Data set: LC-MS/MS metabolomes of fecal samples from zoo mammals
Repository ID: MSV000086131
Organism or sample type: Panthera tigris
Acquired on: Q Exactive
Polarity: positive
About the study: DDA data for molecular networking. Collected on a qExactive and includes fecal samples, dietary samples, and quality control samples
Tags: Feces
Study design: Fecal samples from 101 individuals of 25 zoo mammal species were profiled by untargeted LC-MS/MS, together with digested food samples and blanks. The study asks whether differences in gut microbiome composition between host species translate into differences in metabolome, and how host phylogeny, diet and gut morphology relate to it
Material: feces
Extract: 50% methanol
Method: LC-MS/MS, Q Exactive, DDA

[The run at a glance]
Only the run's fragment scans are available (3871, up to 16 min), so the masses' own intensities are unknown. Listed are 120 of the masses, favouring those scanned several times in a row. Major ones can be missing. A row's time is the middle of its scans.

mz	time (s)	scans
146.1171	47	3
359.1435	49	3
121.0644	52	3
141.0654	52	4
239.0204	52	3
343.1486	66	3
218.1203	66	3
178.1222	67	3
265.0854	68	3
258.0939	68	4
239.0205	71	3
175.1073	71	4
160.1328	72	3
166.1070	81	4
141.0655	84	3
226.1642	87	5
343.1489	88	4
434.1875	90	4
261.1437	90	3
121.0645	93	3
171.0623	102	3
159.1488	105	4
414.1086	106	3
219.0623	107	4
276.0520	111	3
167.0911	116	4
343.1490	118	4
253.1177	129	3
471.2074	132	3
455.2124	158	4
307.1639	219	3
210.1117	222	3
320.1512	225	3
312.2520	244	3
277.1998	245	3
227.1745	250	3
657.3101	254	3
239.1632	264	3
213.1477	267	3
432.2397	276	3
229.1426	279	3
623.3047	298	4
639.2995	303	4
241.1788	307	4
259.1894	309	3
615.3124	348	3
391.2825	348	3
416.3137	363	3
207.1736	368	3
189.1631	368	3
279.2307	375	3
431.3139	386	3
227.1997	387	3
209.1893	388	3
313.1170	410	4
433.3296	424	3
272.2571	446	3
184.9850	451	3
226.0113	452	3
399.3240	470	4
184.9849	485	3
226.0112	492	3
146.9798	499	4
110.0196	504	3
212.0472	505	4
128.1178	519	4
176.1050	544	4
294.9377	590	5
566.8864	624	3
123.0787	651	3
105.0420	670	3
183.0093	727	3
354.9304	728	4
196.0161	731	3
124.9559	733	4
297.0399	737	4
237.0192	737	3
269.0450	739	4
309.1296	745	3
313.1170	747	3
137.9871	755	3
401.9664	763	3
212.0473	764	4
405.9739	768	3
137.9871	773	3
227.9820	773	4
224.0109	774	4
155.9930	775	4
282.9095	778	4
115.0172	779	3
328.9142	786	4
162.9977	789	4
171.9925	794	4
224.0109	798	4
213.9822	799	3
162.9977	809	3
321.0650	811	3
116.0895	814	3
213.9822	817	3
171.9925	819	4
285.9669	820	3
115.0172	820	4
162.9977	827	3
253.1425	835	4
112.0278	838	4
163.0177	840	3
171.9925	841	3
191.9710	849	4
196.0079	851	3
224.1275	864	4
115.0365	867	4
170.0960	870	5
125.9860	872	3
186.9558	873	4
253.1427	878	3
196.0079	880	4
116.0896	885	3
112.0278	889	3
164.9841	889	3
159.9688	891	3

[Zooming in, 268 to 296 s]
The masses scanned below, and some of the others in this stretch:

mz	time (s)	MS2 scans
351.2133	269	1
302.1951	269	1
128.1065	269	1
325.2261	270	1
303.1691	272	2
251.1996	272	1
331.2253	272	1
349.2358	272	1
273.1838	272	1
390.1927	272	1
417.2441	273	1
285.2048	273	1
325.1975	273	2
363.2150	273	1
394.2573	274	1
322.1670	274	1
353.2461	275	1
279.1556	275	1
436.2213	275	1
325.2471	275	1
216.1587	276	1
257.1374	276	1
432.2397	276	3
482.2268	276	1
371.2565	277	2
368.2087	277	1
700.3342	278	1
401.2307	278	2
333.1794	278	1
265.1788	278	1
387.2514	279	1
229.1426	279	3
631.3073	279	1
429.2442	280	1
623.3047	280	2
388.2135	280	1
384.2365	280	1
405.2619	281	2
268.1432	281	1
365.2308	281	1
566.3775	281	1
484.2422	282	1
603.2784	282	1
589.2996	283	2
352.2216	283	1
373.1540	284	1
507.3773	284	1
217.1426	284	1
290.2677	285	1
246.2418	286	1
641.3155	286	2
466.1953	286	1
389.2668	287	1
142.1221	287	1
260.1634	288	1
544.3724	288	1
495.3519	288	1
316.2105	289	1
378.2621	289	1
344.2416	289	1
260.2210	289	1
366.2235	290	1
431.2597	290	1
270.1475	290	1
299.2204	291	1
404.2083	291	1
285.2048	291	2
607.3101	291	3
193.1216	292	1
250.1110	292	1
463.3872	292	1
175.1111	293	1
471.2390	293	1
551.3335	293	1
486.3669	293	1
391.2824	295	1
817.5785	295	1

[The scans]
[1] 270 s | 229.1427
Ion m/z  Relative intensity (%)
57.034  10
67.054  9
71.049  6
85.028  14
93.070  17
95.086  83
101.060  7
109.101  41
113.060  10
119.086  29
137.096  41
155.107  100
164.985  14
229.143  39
Likely formula C12H20O4 ([M+H]+, ion C12H21O4+). Confidence 0.94.
Annotated peaks: 57.034 = C3H5O+; 67.054 = C5H7+; 71.049 = C4H7O+; 85.028 = C4H5O2+; 93.070 = C7H9+; 95.086 = C7H11+; 101.060 = C5H9O2+; 109.101 = C8H13+; 113.060 = C6H9O2+; 119.086 = C9H11+; 137.096 = C9H13O+ (loss of C3H8O3); 155.107 = C9H15O2+ (loss of C3H6O2); 229.143 = precursor

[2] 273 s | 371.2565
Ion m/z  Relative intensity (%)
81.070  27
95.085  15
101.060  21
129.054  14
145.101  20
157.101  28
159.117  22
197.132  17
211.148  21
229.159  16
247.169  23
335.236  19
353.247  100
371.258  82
Composition C24H35O3+; not identified further. Confidence 1.00. Likely class: Steroids and steroid derivatives.
Annotated peaks: 81.070 = C6H9+; 95.085 = C7H11+; 101.060 = C5H9O2+; 129.054 = C6H9O3+; 145.101 = C11H13+; 157.101 = C12H13+; 159.117 = C12H15+; 197.132 = C15H17+; 211.148 = C16H19+; 229.159 = C16H21O+; 247.169 = C16H23O2+; 335.236 = C24H31O+ (loss of 2 H2O); 353.247 = C24H33O2+ (loss of H2O); 371.258 = precursor

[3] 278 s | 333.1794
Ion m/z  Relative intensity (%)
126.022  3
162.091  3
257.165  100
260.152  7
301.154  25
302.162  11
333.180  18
Likely formula C18H24N2O4 ([M+H]+, ion C18H25N2O4+). Confidence 0.96.
Annotated peaks: 257.165 = C16H21N2O+ (loss of C2H4O3); 301.154 = C17H21N2O3+ (loss of CH4O); 302.162 = C17H22N2O3+•; 333.180 = precursor

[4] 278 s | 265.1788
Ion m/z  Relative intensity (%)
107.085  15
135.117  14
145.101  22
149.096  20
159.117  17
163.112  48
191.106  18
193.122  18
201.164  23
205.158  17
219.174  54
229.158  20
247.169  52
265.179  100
Composition C16H25O3+; not identified further. Confidence 1.00.
Structure candidates for C16H24O3 [M+H]+, most likely first: dinor-OPDA, CCC=CCC1C(=O)C=CC1CCCCCC(=O)O: 30%; none of these: 70%
Annotated peaks: 107.085 = C8H11+; 135.117 = C10H15+; 145.101 = C11H13+; 149.096 = C10H13O+; 159.117 = C12H15+; 163.112 = C11H15O+; 191.106 = C12H15O2+ (loss of C4H10O); 193.122 = C12H17O2+ (loss of C4H8O); 201.164 = C15H21+ (loss of CH2O2 + H2O); 205.158 = C14H21O+ (loss of C2H4O2); 219.174 = C15H23O+ (loss of CH2O2); 229.158 = C16H21O+ (loss of 2 H2O); 247.169 = C16H23O2+ (loss of H2O); 265.179 = precursor

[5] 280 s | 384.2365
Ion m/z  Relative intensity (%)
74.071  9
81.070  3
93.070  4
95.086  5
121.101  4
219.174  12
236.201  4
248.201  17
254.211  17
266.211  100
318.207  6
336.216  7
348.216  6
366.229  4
Ion formula probably C20H34NO6+. Confidence 0.76.
Annotated peaks: 93.070 = C7H9+; 95.086 = C7H11+; 121.101 = C9H13+; 219.174 = C15H23O+; 236.201 = C15H26NO+; 248.201 = C16H26NO+; 254.211 = C15H28NO2+; 266.211 = C16H28NO2+; 318.207 = C19H28NO3+; 336.216 = C19H30NO4+ (loss of CH4O2); 348.216 = C20H30NO4+ (loss of 2 H2O)

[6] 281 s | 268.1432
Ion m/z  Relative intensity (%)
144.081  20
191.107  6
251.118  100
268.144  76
Composition C16H18N3O+; not identified further. Confidence 0.98.
Annotated peaks: 144.081 = C10H10N+; 251.118 = C16H15N2O+ (loss of NH3); 268.144 = precursor

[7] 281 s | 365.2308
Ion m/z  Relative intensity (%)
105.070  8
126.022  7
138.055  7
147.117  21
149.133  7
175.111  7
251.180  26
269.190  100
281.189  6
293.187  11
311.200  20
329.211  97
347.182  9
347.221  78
Composition C21H33O5+; not identified further. Confidence 1.00. Likely class: Steroids and steroid derivatives.
Annotated peaks: 105.070 = C8H9+; 147.117 = C11H15+; 149.133 = C11H17+; 175.111 = C12H15O+; 251.180 = C19H23+; 269.190 = C19H25O+; 311.200 = C21H27O2+ (loss of 3 H2O); 329.211 = C21H29O3+ (loss of 2 H2O); 347.221 = C21H31O4+ (loss of H2O)

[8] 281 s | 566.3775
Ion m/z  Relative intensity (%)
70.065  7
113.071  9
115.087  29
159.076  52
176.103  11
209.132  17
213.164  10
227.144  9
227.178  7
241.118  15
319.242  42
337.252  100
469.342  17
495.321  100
Citrulline-CA, C30H51N3O7, [M+H]+, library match (level 2). SMILES CC(CCC(=O)NC(CCCNC(N)=O)C(=O)O)C1CCC2C3C(O)CC4CC(O)CCC4(C)C3CC(O)C12C.
Annotated peaks: 113.071 = C5H9N2O+; 115.087 = C5H11N2O+; 159.076 = C6H11N2O3+; 176.103 = C6H14N3O3+; 209.132 = C16H17+; 213.164 = C16H21+; 227.144 = C16H19O+; 241.118 = C11H17N2O4+; 469.342 = C29H45N2O3+; 495.321 = C30H43N2O4+

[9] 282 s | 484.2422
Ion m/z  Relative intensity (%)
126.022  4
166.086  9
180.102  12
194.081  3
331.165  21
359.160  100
Likely formula C26H33N3O6 ([M+H]+, ion C26H34N3O6+). Confidence 0.93. Likely class: Tetrapyrroles and derivatives.
Annotated peaks: 166.086 = C9H12NO2+; 180.102 = C10H14NO2+; 331.165 = C18H23N2O4+; 359.160 = C19H23N2O5+

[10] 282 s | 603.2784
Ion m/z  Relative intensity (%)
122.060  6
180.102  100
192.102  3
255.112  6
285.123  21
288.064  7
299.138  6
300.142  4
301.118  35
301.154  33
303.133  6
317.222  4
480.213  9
Likely formula C33H38N4O7 ([M+H]+, ion C33H39N4O7+). Confidence 0.95. Likely class: Tetrapyrroles and derivatives.
Annotated peaks: 122.060 = C7H8NO+; 180.102 = C10H14NO2+; 255.112 = C15H15N2O2+; 285.123 = C16H17N2O3+; 299.138 = C17H19N2O3+; 301.118 = C16H17N2O4+; 301.154 = C17H21N2O3+; 303.133 = C16H19N2O4+; 480.213 = C26H30N3O6+

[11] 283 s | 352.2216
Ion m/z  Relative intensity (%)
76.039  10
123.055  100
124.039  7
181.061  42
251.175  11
Likely formula C18H29N3O4 ([M+H]+, ion C18H30N3O4+). Confidence 0.80.
Annotated peaks: 76.039 = C2H6NO2+; 123.055 = C6H7N2O+; 124.039 = C6H6NO2+; 181.061 = C8H9N2O3+; 251.175 = C14H23N2O2+

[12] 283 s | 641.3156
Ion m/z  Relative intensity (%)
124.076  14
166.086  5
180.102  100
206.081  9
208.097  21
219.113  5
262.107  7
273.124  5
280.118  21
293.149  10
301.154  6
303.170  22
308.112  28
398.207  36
Composition C33H45N4O9+; not identified further. Another ion of the same compound would help confirm this. Confidence 0.92.
Annotated peaks: 124.076 = C7H10NO+; 166.086 = C9H12NO2+; 180.102 = C10H14NO2+; 206.081 = C11H12NO3+; 208.097 = C11H14NO3+; 219.113 = C12H15N2O2+; 262.107 = C14H16NO4+; 280.118 = C14H18NO5+; 293.149 = C15H21N2O4+; 301.154 = C17H21N2O3+; 303.170 = C17H23N2O3+; 308.112 = C15H18NO6+; 398.207 = C22H28N3O4+

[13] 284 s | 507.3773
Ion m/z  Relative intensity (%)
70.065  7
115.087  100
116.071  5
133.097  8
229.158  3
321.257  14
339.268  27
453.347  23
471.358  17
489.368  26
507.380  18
Likely formula C29H50N2O5 ([M+H]+, ion C29H51N2O5+). Confidence 0.99. Likely class: Steroids and steroid derivatives.
Structure candidates for C29H50N2O5 [M+H]+, most likely first: Ornithine-DCA, CC(CCC(=O)NC(CCCN)C(=O)O)C1CCC2C3CCC4CC(O)CCC4(C)C3CC(O)C12C (in silico): 9%; CC(CCC(=O)NCCCC(N)C(=O)O)C1CCC2C3C(O)CC4CC(O)CCC4(C)C3CCC12C (in silico): 3%; CC(CCC(=O)NCCCC(N)C(=O)O)C1CCC2C3CC(O)C4CC(O)CCC4(C)C3CCC12C (in silico): 3%; none of these: 85%
Annotated peaks: 70.065 = C4H8N+; 115.087 = C5H11N2O+; 116.071 = C5H10NO2+; 133.097 = C5H13N2O2+; 453.347 = C29H45N2O2+ (loss of 3 H2O); 471.358 = C29H47N2O3+ (loss of 2 H2O); 489.368 = C29H49N2O4+ (loss of H2O); 507.380 = precursor

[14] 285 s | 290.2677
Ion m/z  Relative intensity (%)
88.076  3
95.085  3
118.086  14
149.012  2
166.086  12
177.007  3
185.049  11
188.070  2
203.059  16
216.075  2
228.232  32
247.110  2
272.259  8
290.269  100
Composition C16H36NO3+; not identified further. Confidence 0.97.
Annotated peaks: 88.076 = C4H10NO+; 95.085 = C7H11+; 118.086 = C5H12NO2+; 228.232 = C14H30NO+ (loss of C2H6O2); 272.259 = C16H34NO2+ (loss of H2O); 290.269 = precursor

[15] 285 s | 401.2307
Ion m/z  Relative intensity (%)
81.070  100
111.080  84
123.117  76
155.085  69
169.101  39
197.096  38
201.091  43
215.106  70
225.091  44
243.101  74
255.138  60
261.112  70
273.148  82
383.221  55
Composition C24H33O5+; not identified further. Confidence 0.99.
Annotated peaks: 81.070 = C6H9+; 111.080 = C7H11O+; 123.117 = C9H15+; 155.085 = C12H11+; 169.101 = C13H13+; 197.096 = C14H13O+; 201.091 = C13H13O2+; 215.106 = C14H15O2+; 225.091 = C15H13O2+; 243.101 = C15H15O3+; 255.138 = C17H19O2+; 261.112 = C15H17O4+; 273.148 = C17H21O3+; 383.221 = C24H31O4+ (loss of H2O)

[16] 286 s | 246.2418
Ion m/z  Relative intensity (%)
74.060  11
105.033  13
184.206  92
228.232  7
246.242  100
Likely formula C14H31NO2 ([M+H]+, ion C14H32NO2+). Confidence 0.94.
Annotated peaks: 74.060 = C3H8NO+; 184.206 = C12H26N+ (loss of C2H6O2); 228.232 = C14H30NO+ (loss of H2O); 246.242 = precursor

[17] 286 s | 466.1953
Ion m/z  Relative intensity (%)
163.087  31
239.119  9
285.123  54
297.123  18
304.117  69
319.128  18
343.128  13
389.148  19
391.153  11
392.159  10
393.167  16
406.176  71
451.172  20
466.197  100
Likely formula C25H27N3O6 ([M+H]+, ion C25H28N3O6+). Confidence 0.96. Likely class: Tetrapyrroles and derivatives.
Structure candidates for C25H27N3O6 [M+H]+, most likely first: Uroerythrin, C=CC1=C(C)C(=O)N=C1C=c1[nH]c(=Cc2[nH]c(O)c(C)c2CCC(=O)O)c(CCC(=O)O)c1C: 29%; C=CC1=C(C)C(=Cc2[nH]c(C=C3NC(=O)C(C)=C3CCC(=O)O)c(CCC(=O)O)c2C)NC1=O: 25%; none of these: 46%
Annotated peaks: 163.087 = C9H11N2O+; 285.123 = C16H17N2O3+; 297.123 = C17H17N2O3+; 304.117 = C16H18NO5+; 319.128 = C16H19N2O5+; 343.128 = C18H19N2O5+; 389.148 = C23H21N2O4+ (loss of C2H7NO2); 391.153 = C24H23O5+ (loss of CH5N3O); 392.159 = C22H22N3O4+ (loss of C3H6O2); 406.176 = C23H24N3O4+ (loss of C2H4O2); 451.172 = C24H25N3O6+•; 466.197 = precursor

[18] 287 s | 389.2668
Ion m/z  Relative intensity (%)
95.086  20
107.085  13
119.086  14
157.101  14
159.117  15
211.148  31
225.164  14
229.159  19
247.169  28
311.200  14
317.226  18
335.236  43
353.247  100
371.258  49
Composition C24H37O4+; not identified further. Confidence 1.00. Likely class: Steroids and steroid derivatives.
Annotated peaks: 95.086 = C7H11+; 107.085 = C8H11+; 119.086 = C9H11+; 157.101 = C12H13+; 159.117 = C12H15+; 211.148 = C16H19+; 225.164 = C17H21+; 229.159 = C16H21O+; 247.169 = C16H23O2+; 311.200 = C21H27O2+; 317.226 = C24H29+; 335.236 = C24H31O+ (loss of 3 H2O); 353.247 = C24H33O2+ (loss of 2 H2O); 371.258 = C24H35O3+ (loss of H2O)

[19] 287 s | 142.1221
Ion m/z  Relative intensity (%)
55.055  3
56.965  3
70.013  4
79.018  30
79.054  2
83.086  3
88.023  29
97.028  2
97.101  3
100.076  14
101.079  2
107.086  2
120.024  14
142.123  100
Ion formula probably C8H16NO+. This spectrum alone may not be enough to confirm it.

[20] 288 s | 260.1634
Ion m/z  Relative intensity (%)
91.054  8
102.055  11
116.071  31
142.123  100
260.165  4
Composition C16H22NO2+; not identified further. Confidence 0.98. Likely class: Benzene and substituted derivatives.
Annotated peaks: 91.054 = C7H7+; 102.055 = C4H8NO2+; 116.071 = C5H10NO2+; 142.123 = C8H16NO+; 260.165 = precursor

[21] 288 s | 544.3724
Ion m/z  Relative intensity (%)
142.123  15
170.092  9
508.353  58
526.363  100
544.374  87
Likely formula C31H49N3O5 ([M+H]+, ion C31H50N3O5+). Confidence 0.97. Likely class: Steroids and steroid derivatives.
Structure candidates for C31H49N3O5 [M+H]+, most likely first: CC(CCC(=O)O)C1CCC2C3C(O)CC4CC(NC(Cc5cncn5C)C(=O)O)CCC4(C)C3CCC12C: 19%; CC(CCC(=O)NC(Cc1cncn1C)C(=O)O)C1CCC2C3CCC4CC(O)CCC4(C)C3CC(O)C12C (in silico): 10%; CC(CCC(=O)NC(Cc1cncn1C)C(=O)O)C1CCC2C3C(O)CC4CC(O)CCC4(C)C3CCC12C (in silico): 7%; none of these: 64%
Annotated peaks: 142.123 = C8H16NO+; 170.092 = C7H12N3O2+; 508.353 = C31H46N3O3+ (loss of 2 H2O); 526.363 = C31H48N3O4+ (loss of H2O); 544.374 = precursor

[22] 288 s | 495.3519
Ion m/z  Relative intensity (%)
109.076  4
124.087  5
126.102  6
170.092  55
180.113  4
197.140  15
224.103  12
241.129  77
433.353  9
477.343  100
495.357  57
Likely formula C26H46N4O5 ([M+H]+, ion C26H47N4O5+). Confidence 0.96.
Structure candidates for C26H46N4O5 [M+H]+, most likely first: CCCCCCCCCCCCCC(O)CC(=O)NCCC(=O)NC(Cc1cncn1C)C(=O)O (in silico): 6%; Cn1cncc1CC(NC(=O)CCNC(=O)CCCCCCCCCCCCCCCO)C(=O)O (in silico): 4%; none of these: 90%
Annotated peaks: 109.076 = C6H9N2+; 124.087 = C6H10N3+; 126.102 = C6H12N3+; 170.092 = C7H12N3O2+; 180.113 = C9H14N3O+; 197.140 = C9H17N4O+; 224.103 = C10H14N3O3+; 241.129 = C10H17N4O3+; 433.353 = C25H45N4O2+ (loss of CH2O3); 477.343 = C26H45N4O4+ (loss of H2O); 495.357 = precursor

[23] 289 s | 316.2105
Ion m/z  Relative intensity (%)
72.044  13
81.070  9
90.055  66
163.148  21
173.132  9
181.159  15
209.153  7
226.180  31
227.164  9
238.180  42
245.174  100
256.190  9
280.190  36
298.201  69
Likely formula C16H29NO5 ([M+H]+, ion C16H30NO5+). Confidence 0.99. Likely class: Carboxylic acids and derivatives.
Structure candidates for C16H29NO5 [M+H]+, most likely first: O=C(O)CCCCCCCCCCCC(=O)NCCC(=O)O (in silico): 17%; none of these: 83%
Annotated peaks: 72.044 = C3H6NO+; 81.070 = C6H9+; 90.055 = C3H8NO2+; 163.148 = C12H19+; 173.132 = C13H17+; 181.159 = C12H21O+; 209.153 = C13H21O2+; 226.180 = C13H24NO2+ (loss of C3H6O3); 227.164 = C13H23O3+ (loss of C3H7NO2); 238.180 = C14H24NO2+ (loss of C2H6O3); 245.174 = C13H25O4+ (loss of C3H5NO); 256.190 = C14H26NO3+ (loss of C2H4O2); 280.190 = C16H26NO3+ (loss of 2 H2O); 298.201 = C16H28NO4+ (loss of H2O)

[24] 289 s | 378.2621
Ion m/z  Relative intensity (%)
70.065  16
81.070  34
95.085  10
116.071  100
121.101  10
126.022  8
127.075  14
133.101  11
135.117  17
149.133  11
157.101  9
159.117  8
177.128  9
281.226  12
Composition C22H36NO4+; not identified further. Confidence 1.00.
Annotated peaks: 70.065 = C4H8N+; 81.070 = C6H9+; 95.085 = C7H11+; 116.071 = C5H10NO2+; 121.101 = C9H13+; 127.075 = C7H11O2+; 133.101 = C10H13+; 135.117 = C10H15+; 149.133 = C11H17+; 157.101 = C12H13+; 159.117 = C12H15+; 177.128 = C12H17O+; 281.226 = C21H29+

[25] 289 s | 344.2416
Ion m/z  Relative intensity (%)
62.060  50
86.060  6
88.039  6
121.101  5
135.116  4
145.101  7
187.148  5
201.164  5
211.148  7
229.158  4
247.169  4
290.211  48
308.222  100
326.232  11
Likely formula C18H33NO5 ([M+H]+, ion C18H34NO5+). Confidence 0.94.
Annotated peaks: 62.060 = C2H8NO+; 86.060 = C4H8NO+; 88.039 = C3H6NO2+; 121.101 = C9H13+; 145.101 = C11H13+; 187.148 = C14H19+; 201.164 = C15H21+; 211.148 = C16H19+; 247.169 = C16H23O2+; 290.211 = C18H28NO2+ (loss of 3 H2O); 308.222 = C18H30NO3+ (loss of 2 H2O); 326.232 = C18H32NO4+ (loss of H2O)

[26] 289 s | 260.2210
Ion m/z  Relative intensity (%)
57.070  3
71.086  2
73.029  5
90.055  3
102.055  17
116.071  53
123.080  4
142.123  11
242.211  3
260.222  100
Composition C14H30NO3+; not identified further. Confidence 0.98.
Annotated peaks: 57.070 = C4H9+; 71.086 = C5H11+; 73.029 = C3H5O2+; 90.055 = C3H8NO2+; 102.055 = C4H8NO2+; 116.071 = C5H10NO2+; 123.080 = C8H11O+; 142.123 = C8H16NO+; 242.211 = C14H28NO2+ (loss of H2O); 260.222 = precursor

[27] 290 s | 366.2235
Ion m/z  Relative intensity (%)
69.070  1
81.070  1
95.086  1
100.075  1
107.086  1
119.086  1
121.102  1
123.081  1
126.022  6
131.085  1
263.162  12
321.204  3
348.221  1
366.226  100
Elutes with scan 25, and together they fit one molecule, C18H33NO5, as [M+H]+ there and [M+Na]+ here. That would make the ion C18H33NNaO5+.
Annotated peaks: 69.070 = C5H9+; 81.070 = C6H9+; 95.086 = C7H11+; 100.075 = C5H10NO+; 107.086 = C8H11+; 119.086 = C9H11+; 121.102 = C9H13+; 123.081 = C8H11O+; 131.085 = C10H11+; 263.162 = C14H24NaO3+; 321.204 = C17H30NaO4+ (loss of CH3NO); 366.226 = precursor

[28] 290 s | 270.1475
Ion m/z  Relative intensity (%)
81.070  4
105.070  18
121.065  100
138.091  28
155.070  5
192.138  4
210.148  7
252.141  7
[M+H]+ of C17H19NO2. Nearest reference: FA 9:4 amide of tyramine; the fit is partial. Double-bond position and branching are not determined. Class: N-acyl amide.
Annotated peaks: 105.070 = C8H9+; 121.065 = C8H9O+; 138.091 = C8H12NO+

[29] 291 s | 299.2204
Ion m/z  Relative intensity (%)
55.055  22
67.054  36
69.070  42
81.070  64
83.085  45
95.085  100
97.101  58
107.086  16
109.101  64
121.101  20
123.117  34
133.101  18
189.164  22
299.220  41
Likely formula C17H30O4 ([M+H]+, ion C17H31O4+). Confidence 0.80.
Annotated peaks: 55.055 = C4H7+; 67.054 = C5H7+; 69.070 = C5H9+; 81.070 = C6H9+; 83.085 = C6H11+; 95.085 = C7H11+; 97.101 = C7H13+; 107.086 = C8H11+; 109.101 = C8H13+; 121.101 = C9H13+; 123.117 = C9H15+; 133.101 = C10H13+; 189.164 = C14H21+; 299.220 = precursor

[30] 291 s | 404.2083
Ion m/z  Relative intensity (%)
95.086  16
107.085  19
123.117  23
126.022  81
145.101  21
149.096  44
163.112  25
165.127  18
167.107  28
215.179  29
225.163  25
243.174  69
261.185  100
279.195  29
Likely formula C19H33NO6S ([M+H]+, ion C19H34NO6S+). Confidence 0.76.
Annotated peaks: 95.086 = C7H11+; 107.085 = C8H11+; 123.117 = C9H15+; 126.022 = C2H8NO3S+; 145.101 = C11H13+; 149.096 = C10H13O+; 163.112 = C11H15O+; 165.127 = C11H17O+; 167.107 = C10H15O2+; 215.179 = C16H23+; 225.163 = C17H21+; 243.174 = C17H23O+; 261.185 = C17H25O2+; 279.195 = C17H27O3+

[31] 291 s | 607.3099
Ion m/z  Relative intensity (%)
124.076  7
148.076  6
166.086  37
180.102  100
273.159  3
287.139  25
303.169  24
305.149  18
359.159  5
Likely formula C33H42N4O7 ([M+H]+, ion C33H43N4O7+). Confidence 0.96. Likely class: Tetrapyrroles and derivatives.
Annotated peaks: 124.076 = C7H10NO+; 148.076 = C9H10NO+; 166.086 = C9H12NO2+; 180.102 = C10H14NO2+; 287.139 = C16H19N2O3+; 303.169 = C17H23N2O3+; 305.149 = C16H21N2O4+; 359.159 = C19H23N2O5+

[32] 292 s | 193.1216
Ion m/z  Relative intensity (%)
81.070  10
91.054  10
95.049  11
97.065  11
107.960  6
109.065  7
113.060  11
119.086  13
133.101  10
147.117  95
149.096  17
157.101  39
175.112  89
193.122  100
Composition C12H17O2+; not identified further. Confidence 1.00.
Annotated peaks: 81.070 = C6H9+; 91.054 = C7H7+; 95.049 = C6H7O+ (loss of C6H10O); 97.065 = C6H9O+ (loss of C6H8O); 109.065 = C7H9O+ (loss of C5H8O); 113.060 = C6H9O2+ (loss of C6H8); 119.086 = C9H11+ (loss of C3H6O2); 133.101 = C10H13+ (loss of C2H4O2); 147.117 = C11H15+ (loss of CH2O2); 149.096 = C10H13O+ (loss of C2H4O); 157.101 = C12H13+ (loss of 2 H2O); 175.112 = C12H15O+ (loss of H2O); 193.122 = precursor

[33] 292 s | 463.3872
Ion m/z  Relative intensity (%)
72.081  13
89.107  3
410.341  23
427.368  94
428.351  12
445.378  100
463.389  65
Likely formula C28H50N2O3 ([M+H]+, ion C28H51N2O3+). Confidence 0.98. Likely class: Steroids and steroid derivatives.
Annotated peaks: 72.081 = C4H10N+; 410.341 = C28H44NO+ (loss of 2 H2O + NH3); 427.368 = C28H47N2O+ (loss of 2 H2O); 428.351 = C28H46NO2+ (loss of H2O + NH3); 445.378 = C28H49N2O2+ (loss of H2O); 463.389 = precursor

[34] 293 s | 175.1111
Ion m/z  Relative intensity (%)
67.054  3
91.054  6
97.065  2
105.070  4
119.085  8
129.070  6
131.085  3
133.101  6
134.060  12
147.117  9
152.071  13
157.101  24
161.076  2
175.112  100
Composition C12H15O+; not identified further. May be an in-source fragment. Confidence 1.00.
Annotated peaks: 67.054 = C5H7+; 91.054 = C7H7+ (loss of C5H8O); 97.065 = C6H9O+ (loss of C6H6); 105.070 = C8H9+ (loss of C4H6O); 119.085 = C9H11+ (loss of C3H4O); 129.070 = C10H9+ (loss of C2H6O); 131.085 = C10H11+ (loss of C2H4O); 133.101 = C10H13+ (loss of C2H2O); 147.117 = C11H15+ (loss of CO); 157.101 = C12H13+ (loss of H2O); 175.112 = precursor

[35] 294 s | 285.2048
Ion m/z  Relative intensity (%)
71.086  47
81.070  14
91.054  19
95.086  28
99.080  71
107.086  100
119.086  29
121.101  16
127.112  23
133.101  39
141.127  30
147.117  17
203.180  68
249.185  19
Likely formula C16H28O4 ([M+H]+, ion C16H29O4+). Confidence 0.81.
Annotated peaks: 71.086 = C5H11+; 81.070 = C6H9+; 91.054 = C7H7+; 95.086 = C7H11+; 99.080 = C6H11O+; 107.086 = C8H11+; 119.086 = C9H11+; 121.101 = C9H13+; 127.112 = C8H15O+; 133.101 = C10H13+; 141.127 = C9H17O+; 147.117 = C11H15+; 203.180 = C15H23+; 249.185 = C16H25O2+ (loss of 2 H2O)

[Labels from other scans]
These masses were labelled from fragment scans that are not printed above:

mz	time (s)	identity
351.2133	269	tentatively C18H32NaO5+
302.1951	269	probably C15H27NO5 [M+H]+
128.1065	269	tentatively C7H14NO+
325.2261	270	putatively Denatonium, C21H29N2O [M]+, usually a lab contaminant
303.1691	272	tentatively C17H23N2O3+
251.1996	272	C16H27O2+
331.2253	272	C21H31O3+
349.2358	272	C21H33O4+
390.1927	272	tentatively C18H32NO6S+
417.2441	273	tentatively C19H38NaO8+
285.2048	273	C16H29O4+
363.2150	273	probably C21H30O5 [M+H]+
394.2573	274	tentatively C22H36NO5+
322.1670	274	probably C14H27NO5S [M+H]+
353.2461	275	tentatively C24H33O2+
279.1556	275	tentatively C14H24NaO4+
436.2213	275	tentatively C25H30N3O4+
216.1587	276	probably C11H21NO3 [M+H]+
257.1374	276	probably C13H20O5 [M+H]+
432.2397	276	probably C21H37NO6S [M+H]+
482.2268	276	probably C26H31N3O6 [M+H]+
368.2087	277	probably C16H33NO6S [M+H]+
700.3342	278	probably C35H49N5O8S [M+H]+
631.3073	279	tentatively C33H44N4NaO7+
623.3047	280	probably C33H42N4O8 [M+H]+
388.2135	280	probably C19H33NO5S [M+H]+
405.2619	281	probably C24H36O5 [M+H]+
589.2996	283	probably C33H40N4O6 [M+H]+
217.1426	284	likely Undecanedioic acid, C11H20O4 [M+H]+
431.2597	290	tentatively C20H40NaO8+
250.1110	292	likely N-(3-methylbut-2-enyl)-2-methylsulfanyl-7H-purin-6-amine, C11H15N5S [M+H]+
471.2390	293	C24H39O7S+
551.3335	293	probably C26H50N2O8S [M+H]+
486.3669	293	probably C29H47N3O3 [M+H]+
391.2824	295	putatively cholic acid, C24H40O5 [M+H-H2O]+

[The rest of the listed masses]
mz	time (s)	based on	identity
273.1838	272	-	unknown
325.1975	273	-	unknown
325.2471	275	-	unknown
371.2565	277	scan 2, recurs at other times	C24H35O3+ (perhaps background, or a peak's tail)
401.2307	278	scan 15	C24H33O5+
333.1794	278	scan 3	probably C18H24N2O4 [M+H]+
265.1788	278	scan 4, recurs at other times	C16H25O3+ (perhaps background, or a peak's tail)
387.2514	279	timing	probably [M+H-H2O]+ of the molecule that gives 405.2619 (C24H36O5)
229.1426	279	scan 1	probably C12H20O4 [M+H]+
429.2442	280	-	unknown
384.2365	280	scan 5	tentatively C20H34NO6+
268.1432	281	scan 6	C16H18N3O+
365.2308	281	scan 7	C21H33O5+
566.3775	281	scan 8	putatively Citrulline-CA, C30H51N3O7 [M+H]+
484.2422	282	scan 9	probably C26H33N3O6 [M+H]+
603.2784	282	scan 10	probably C33H38N4O7 [M+H]+
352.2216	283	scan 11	probably C18H29N3O4 [M+H]+
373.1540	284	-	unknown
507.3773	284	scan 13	probably C29H50N2O5 [M+H]+
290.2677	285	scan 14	C16H36NO3+
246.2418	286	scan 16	probably C14H31NO2 [M+H]+
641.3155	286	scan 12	probably C33H45N4O9+
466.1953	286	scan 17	probably C25H27N3O6 [M+H]+
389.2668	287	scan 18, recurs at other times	C24H37O4+ (perhaps background, or a peak's tail)
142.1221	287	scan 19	tentatively C8H16NO+
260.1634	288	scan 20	C16H22NO2+
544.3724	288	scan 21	probably C31H49N3O5 [M+H]+
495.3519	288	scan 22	probably C26H46N4O5 [M+H]+
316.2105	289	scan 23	probably C16H29NO5 [M+H]+
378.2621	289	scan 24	C22H36NO4+
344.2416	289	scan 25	probably C18H33NO5 [M+H]+
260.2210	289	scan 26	C14H30NO3+
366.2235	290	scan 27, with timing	probably [M+Na]+ of the molecule that gives 344.2416 (C18H33NO5)
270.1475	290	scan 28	tentatively FA 9:4 amide of tyramine or an isomer, C17H19NO2 [M+H]+
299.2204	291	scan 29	probably C17H30O4 [M+H]+
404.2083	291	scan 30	probably C19H33NO6S [M+H]+
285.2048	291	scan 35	probably C16H28O4 [M+H]+
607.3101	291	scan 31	probably C33H42N4O7 [M+H]+
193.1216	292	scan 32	C12H17O2+
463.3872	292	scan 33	probably C28H50N2O3 [M+H]+
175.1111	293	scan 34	C12H15O+
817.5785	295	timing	probably [2M+H]+ of the molecule that gives 391.2824 (putatively cholic acid)

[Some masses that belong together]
- At 281 s, 2 masses probably come from one molecule, C24H36O5: 405.2619 [M+H]+ and 387.2514 [M+H-H2O]+.
- At 289 s, 2 masses probably come from one molecule, C18H33NO5: 344.2416 [M+H]+ and 366.2235 [M+Na]+.
- At 295 s, 2 masses probably come from one molecule, putatively cholic acid (C24H40O5): 391.2824 [M+H-H2O]+ and 817.5785 [2M+H]+.